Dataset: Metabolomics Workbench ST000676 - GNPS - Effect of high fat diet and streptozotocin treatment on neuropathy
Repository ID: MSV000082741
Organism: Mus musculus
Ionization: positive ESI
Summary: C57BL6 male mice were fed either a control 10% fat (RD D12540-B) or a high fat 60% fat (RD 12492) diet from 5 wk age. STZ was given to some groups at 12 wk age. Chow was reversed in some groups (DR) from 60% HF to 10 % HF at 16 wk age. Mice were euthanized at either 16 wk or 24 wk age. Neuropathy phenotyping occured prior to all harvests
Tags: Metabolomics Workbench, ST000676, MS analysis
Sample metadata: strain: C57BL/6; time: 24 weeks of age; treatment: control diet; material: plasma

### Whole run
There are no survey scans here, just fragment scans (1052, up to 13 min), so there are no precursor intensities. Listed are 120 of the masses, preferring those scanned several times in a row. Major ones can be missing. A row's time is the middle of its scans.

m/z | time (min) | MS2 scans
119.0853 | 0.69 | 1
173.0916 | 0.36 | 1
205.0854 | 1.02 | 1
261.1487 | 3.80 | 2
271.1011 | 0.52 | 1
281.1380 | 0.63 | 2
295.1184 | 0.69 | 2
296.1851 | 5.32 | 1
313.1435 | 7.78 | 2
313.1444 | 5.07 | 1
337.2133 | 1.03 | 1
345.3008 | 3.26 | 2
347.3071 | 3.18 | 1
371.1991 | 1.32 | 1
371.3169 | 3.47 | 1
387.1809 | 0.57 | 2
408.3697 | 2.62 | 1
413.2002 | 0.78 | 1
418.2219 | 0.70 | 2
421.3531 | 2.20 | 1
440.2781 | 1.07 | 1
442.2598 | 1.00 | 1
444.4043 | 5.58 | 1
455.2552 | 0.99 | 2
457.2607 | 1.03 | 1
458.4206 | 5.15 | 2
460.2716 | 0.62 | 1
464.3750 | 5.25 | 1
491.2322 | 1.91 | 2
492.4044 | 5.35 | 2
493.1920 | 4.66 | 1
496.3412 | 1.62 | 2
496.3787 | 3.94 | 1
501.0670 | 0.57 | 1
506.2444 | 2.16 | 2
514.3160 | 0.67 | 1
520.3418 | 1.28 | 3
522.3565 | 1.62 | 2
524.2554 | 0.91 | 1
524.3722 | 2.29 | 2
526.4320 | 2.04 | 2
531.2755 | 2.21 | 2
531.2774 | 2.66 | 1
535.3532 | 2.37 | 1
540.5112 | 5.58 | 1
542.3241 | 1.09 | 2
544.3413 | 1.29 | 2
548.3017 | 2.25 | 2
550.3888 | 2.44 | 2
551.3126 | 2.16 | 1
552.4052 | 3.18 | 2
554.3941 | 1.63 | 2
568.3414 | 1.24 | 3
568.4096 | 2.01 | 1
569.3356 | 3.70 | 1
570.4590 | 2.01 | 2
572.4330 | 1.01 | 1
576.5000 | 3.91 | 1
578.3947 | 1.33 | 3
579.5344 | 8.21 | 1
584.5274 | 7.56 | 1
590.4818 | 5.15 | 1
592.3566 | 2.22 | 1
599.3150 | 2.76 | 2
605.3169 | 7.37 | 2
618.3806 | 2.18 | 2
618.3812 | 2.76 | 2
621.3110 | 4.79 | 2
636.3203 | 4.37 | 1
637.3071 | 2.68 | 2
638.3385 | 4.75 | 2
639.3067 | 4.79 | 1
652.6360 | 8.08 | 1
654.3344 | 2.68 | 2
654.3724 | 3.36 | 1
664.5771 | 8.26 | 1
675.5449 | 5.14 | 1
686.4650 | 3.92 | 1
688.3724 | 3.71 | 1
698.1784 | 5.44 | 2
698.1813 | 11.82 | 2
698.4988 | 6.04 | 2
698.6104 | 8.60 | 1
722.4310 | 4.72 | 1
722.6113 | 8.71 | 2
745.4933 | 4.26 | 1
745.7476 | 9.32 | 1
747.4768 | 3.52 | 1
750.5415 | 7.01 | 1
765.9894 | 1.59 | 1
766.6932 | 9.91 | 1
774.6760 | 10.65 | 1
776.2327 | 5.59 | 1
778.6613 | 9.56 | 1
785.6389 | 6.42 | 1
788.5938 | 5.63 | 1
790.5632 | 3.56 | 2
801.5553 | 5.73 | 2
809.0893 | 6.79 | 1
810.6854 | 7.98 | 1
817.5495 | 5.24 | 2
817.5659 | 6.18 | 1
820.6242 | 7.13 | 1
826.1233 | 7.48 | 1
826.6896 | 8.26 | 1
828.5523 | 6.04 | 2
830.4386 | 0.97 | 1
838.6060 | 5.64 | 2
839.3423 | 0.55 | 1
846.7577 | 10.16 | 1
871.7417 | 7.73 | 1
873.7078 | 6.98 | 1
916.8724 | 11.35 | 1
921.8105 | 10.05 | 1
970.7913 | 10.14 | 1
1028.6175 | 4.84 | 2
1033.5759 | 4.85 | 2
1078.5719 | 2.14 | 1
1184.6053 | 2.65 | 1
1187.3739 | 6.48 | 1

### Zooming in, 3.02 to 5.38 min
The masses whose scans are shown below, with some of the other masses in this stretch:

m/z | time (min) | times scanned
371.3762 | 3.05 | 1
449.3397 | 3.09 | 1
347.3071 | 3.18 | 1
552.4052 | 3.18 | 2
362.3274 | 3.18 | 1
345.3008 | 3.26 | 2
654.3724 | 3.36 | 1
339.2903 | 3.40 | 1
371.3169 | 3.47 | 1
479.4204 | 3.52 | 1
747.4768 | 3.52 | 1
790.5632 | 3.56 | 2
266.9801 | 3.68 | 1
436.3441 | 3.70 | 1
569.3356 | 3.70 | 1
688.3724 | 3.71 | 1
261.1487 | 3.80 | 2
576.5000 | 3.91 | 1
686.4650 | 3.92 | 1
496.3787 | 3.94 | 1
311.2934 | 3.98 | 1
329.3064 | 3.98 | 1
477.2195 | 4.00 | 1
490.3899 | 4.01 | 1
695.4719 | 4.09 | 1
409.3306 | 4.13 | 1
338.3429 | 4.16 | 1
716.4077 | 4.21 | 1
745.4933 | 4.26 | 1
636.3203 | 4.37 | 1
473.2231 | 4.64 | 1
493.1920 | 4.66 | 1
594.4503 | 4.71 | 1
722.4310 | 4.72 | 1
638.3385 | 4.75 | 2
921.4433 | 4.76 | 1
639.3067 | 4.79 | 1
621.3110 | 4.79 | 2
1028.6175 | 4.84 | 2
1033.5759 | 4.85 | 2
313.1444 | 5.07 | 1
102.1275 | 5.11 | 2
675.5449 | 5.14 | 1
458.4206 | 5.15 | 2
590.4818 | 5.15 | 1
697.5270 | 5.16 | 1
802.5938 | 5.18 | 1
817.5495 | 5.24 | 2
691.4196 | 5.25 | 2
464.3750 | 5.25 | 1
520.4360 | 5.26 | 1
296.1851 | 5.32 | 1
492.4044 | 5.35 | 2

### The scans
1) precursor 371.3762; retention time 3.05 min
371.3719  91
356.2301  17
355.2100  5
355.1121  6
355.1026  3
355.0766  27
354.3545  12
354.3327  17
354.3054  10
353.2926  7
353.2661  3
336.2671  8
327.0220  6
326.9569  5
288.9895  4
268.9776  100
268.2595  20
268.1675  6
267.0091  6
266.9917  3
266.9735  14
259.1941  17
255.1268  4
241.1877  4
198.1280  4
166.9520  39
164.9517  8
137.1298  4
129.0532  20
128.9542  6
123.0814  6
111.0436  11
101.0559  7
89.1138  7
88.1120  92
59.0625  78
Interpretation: Fragments with one fitting formula: 123.0814 C8H11O+, 88.1120 C5H14N+. No formula scored well. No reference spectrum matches.

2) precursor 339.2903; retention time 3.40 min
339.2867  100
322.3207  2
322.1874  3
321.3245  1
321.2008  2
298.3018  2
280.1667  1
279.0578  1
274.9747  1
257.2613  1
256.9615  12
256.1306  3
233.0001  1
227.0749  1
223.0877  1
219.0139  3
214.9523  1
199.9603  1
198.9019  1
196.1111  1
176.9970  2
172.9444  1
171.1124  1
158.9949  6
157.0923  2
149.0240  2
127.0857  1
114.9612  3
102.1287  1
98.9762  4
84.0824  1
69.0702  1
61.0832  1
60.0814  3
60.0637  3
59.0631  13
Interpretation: Fragments with one fitting formula: 102.1287 C6H16N+, 69.0702 C5H9+, 60.0814 C3H10N+. No formula scored well. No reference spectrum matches.

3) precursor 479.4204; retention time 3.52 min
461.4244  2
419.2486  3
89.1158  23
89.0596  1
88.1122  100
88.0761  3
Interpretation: Fragments with one fitting formula: 88.1122 C5H14N+. Tentative formulas, best first: C29H55N2O3+ 0.19. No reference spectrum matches.

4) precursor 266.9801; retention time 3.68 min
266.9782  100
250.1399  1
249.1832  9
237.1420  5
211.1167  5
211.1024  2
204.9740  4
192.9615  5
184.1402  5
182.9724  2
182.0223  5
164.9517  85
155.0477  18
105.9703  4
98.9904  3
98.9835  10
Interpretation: Likely inorganic or metal-containing ion.

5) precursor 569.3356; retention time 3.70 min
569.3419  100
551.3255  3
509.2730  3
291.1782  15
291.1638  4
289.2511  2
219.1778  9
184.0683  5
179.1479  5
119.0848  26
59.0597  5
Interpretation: Losses from the precursor: H2O to 551.3255. Fragments with one fitting formula: 119.0848 C9H11+, 59.0597 C2H7N2+. No formula scored well. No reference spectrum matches.

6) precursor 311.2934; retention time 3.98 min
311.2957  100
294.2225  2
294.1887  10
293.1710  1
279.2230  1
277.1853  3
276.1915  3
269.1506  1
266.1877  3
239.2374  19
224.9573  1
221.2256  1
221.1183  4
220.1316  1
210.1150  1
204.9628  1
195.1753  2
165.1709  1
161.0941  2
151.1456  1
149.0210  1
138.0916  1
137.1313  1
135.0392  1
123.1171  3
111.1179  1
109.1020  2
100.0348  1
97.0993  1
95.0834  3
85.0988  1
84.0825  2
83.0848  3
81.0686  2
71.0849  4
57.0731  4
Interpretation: Best ion formula, uncertain: C20H39O2+. A better scan would help confirm this.

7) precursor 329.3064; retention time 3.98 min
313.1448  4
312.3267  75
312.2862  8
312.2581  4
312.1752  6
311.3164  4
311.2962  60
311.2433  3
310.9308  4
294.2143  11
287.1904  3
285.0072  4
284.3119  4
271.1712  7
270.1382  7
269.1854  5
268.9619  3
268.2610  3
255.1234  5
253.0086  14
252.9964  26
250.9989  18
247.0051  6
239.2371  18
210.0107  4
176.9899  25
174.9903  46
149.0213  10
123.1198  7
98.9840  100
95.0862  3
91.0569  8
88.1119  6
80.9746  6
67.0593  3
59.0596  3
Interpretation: C20H41O3+; most likely C20H40O3 as [M+H]+. No structure assigned.

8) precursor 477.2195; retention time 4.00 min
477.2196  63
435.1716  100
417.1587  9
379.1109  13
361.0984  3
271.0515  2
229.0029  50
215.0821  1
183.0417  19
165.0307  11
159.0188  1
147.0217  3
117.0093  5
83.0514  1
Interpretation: Best ion formula, uncertain: C22H39O7P2+.
Assigned peaks:
m/z 477.2196 C22H39O7P2+ precursor
m/z 435.1716 C19H33O7P2+ loss of C3H6
m/z 417.1587 C19H31O6P2+ loss of C3H8O
m/z 229.0029 C5H11O6P2+
m/z 165.0307 C5H10O4P+

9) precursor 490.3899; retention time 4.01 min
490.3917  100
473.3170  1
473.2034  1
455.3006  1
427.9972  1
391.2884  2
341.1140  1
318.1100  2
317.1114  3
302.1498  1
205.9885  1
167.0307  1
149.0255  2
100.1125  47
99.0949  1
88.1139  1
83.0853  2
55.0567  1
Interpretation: C30H52NO4+; most likely C30H51NO4 as [M+H]+. No structure assigned. Class: Steroids and steroid derivatives. A better scan would help confirm this.
Assigned peaks:
m/z 490.3917 C30H52NO4+ precursor
m/z 100.1125 C6H14N+
m/z 83.0853 C6H11+

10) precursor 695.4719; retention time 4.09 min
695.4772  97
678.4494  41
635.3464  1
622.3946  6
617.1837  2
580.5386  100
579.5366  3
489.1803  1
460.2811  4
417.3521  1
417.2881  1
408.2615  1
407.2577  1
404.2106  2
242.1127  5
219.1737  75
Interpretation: Best ion formula, uncertain: C40H63N4O6+.
Assigned peaks:
m/z 695.4772 C40H63N4O6+ precursor
m/z 678.4494 C40H60N3O6+ loss of NH3
m/z 460.2811 C25H38N3O5+
m/z 242.1127 C10H16N3O4+
m/z 219.1737 C15H23O+

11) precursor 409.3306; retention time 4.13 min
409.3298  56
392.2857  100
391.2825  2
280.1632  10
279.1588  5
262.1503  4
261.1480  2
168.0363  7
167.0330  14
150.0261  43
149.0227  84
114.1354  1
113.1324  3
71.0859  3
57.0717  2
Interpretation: Best ion formula, uncertain: C23H46NaO4+. This ion alone may not settle the call.

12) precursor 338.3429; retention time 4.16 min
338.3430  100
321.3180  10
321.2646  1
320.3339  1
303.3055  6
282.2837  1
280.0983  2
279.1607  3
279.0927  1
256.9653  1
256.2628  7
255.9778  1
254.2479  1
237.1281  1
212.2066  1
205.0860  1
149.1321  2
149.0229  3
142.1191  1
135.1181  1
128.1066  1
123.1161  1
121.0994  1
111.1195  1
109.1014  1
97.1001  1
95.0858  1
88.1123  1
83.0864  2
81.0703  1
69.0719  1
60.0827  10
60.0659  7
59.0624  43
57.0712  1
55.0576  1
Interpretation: Ion formula C22H44NO+; adduct and structure open.

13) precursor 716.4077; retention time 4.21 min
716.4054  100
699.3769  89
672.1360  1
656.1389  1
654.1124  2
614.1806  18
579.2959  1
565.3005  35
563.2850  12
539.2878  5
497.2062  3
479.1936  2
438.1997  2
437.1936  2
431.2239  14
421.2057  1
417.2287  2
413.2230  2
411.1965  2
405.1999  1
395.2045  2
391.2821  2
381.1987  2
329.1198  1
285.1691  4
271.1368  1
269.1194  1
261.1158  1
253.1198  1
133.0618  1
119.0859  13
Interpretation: Losses from the precursor: NH3 to 699.3769. Fragments with one fitting formula: 119.0859 C9H11+. No formula scored well. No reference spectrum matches.

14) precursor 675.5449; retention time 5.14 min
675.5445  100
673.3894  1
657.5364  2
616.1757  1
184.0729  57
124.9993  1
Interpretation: [M+H]+ of SM 32:1;O2, C37H75N2O6P (rule-based lipid annotation).
Assigned peaks:
m/z 675.5445 C37H76N2O6P+ precursor
m/z 657.5364 C37H74N2O5P+ loss of H2O
m/z 184.0729 C5H15NO4P+

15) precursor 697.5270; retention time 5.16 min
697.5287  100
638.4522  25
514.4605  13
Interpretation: Appears at about the same time as scan 14, and together they fit one molecule, C37H75N2O6P, as [M+H]+ there and [M+Na]+ here. Probably SM 32:1;O2, C37H75N2O6P, as [M+Na]+.
Assigned peaks:
m/z 697.5287 C37H75N2NaO6P+ precursor
m/z 638.4522 C34H66NNaO6P+ loss of C3H9N

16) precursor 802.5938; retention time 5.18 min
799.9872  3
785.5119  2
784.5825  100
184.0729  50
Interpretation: A weak lead: PC 36:2;O, C44H84NO9P, [M+H]+. A better scan would help confirm this.
Assigned peaks:
m/z 784.5825 C44H83NO8P+ loss of H2O
m/z 184.0729 C5H15NO4P+

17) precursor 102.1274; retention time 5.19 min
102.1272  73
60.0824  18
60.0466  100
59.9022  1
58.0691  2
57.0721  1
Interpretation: Best ion formula, uncertain: C6H16N+. Much of the strong signal is not assigned to this ion.

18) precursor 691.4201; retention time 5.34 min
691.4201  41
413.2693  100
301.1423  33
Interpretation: C40H60NaO8+; most likely C40H60O8 as [M+Na]+. No structure assigned.
Candidates for C40H60O8 [M+Na]+, with the chance of each:
CCC(C)C(=O)c1c(O)c(CC=C(C)C)c(O)c(C(CCCCC(C)C)c2c(O)c(CC=C(C)C)c(O)c(C(O)C(C)CC)c2O)c1O (in silico), p=0.17
other, p=0.83
Assigned peaks:
m/z 691.4201 C40H60NaO8+ precursor
m/z 413.2693 C26H37O4+

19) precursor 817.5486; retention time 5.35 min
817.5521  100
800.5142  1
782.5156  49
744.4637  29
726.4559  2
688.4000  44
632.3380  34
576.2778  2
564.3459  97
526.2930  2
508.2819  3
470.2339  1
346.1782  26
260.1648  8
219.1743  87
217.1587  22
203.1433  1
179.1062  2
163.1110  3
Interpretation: C48H73N4O7+; most likely C48H69N3O7 as [M+NH4]+. No structure assigned. Class: Benzene and substituted derivatives.
Candidates for C48H69N3O7 [M+NH4]+, with the chance of each:
CC(C)(C)c1cc(Cn2c(=O)n(Cc3cc(C(C)(C)C)c(O)c(C(C)(C)C)c3)c(=O)n(C(O)c3cc(C(C)(C)C)c(O)c(C(C)(C)C)c3)c2=O)cc(C(C)(C)C)c1O (in silico), p=0.12
CC(C)(C)c1cc(Cn2c(=O)n(Cc3cc(C(C)(C)C)c(O)c(C(C)(C)C)c3)c(=O)n(Cc3cc(C(C)(C)C)c(O)c(C(C)(C)CO)c3)c2=O)cc(C(C)(C)C)c1O (in silico), p=0.04
other, p=0.84
Assigned peaks:
m/z 817.5521 C48H73N4O7+ precursor
m/z 688.4000 C40H54N3O7+ loss of C8H19N
m/z 564.3459 C33H46N3O5+
m/z 260.1648 C16H22NO2+
m/z 219.1743 C15H23O+
m/z 217.1587 C15H21O+

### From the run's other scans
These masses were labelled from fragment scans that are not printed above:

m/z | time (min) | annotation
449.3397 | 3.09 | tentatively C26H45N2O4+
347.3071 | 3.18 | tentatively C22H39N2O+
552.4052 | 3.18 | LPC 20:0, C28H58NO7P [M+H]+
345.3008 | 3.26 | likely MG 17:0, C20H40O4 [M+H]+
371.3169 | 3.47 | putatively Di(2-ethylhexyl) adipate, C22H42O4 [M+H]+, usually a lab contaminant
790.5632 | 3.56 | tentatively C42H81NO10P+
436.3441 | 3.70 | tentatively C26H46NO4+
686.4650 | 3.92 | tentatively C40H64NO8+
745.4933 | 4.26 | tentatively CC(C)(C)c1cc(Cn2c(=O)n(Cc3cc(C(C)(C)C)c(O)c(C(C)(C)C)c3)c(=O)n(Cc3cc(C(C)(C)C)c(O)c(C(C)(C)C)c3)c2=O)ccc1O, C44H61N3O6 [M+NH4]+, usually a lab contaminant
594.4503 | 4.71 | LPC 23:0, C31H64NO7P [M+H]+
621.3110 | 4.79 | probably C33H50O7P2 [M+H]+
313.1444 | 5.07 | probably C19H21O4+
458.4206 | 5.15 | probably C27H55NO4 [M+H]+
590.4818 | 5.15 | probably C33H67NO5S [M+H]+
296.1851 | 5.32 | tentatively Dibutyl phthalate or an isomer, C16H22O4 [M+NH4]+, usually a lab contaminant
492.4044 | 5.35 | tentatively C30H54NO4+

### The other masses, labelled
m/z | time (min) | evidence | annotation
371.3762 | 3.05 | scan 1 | not assigned
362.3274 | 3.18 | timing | probably [M+NH4]+ of the molecule that gives 345.3008 (likely MG 17:0)
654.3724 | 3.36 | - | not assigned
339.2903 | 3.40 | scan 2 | not assigned
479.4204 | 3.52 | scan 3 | not assigned
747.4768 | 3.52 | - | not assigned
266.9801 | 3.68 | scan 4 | probably an inorganic or metal-containing ion
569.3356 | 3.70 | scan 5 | not assigned
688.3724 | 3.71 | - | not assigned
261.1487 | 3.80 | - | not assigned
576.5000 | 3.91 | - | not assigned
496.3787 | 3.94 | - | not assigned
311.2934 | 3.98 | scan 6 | tentatively C20H39O2+
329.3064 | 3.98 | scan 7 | probably C20H40O3 [M+H]+
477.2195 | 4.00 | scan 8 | tentatively C22H39O7P2+
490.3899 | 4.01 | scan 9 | probably C30H51NO4 [M+H]+
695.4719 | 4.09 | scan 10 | tentatively C40H63N4O6+
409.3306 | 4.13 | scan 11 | tentatively C23H46NaO4+
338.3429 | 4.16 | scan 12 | probably C22H44NO+
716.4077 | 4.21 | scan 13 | not assigned
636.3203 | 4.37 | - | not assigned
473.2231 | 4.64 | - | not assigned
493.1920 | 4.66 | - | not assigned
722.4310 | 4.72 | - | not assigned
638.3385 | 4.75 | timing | probably [M+NH4]+ of the molecule that gives 621.3110 (C33H50O7P2)
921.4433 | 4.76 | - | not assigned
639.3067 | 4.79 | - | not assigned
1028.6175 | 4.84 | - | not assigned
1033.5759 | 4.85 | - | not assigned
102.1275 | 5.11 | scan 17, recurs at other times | tentatively C6H16N+ (the spectrum may be mixed) (perhaps background, or a peak's tail)
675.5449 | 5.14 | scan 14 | SM 32:1;O2, C37H75N2O6P [M+H]+
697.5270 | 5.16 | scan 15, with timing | probably [M+Na]+ of the molecule that gives 675.5449 (SM 32:1;O2)
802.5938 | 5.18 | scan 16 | tentatively PC 36:2;O, C44H84NO9P [M+H]+
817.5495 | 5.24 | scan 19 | probably C48H69N3O7 [M+NH4]+
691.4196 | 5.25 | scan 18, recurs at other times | probably C40H60O8 [M+Na]+ (perhaps background, or a peak's tail)
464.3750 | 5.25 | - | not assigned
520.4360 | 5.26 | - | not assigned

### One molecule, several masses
- At 3.26 min, 2 masses probably come from one molecule, likely MG 17:0 (C20H40O4): 345.3008 [M+H]+ and 362.3274 [M+NH4]+.
- At 4.79 min, 2 masses probably come from one molecule, C33H50O7P2: 621.3110 [M+H]+ and 638.3385 [M+NH4]+.
- At 5.14 min, 2 masses probably come from one molecule, SM 32:1;O2 (C37H75N2O6P): 675.5449 [M+H]+ and 697.5270 [M+Na]+.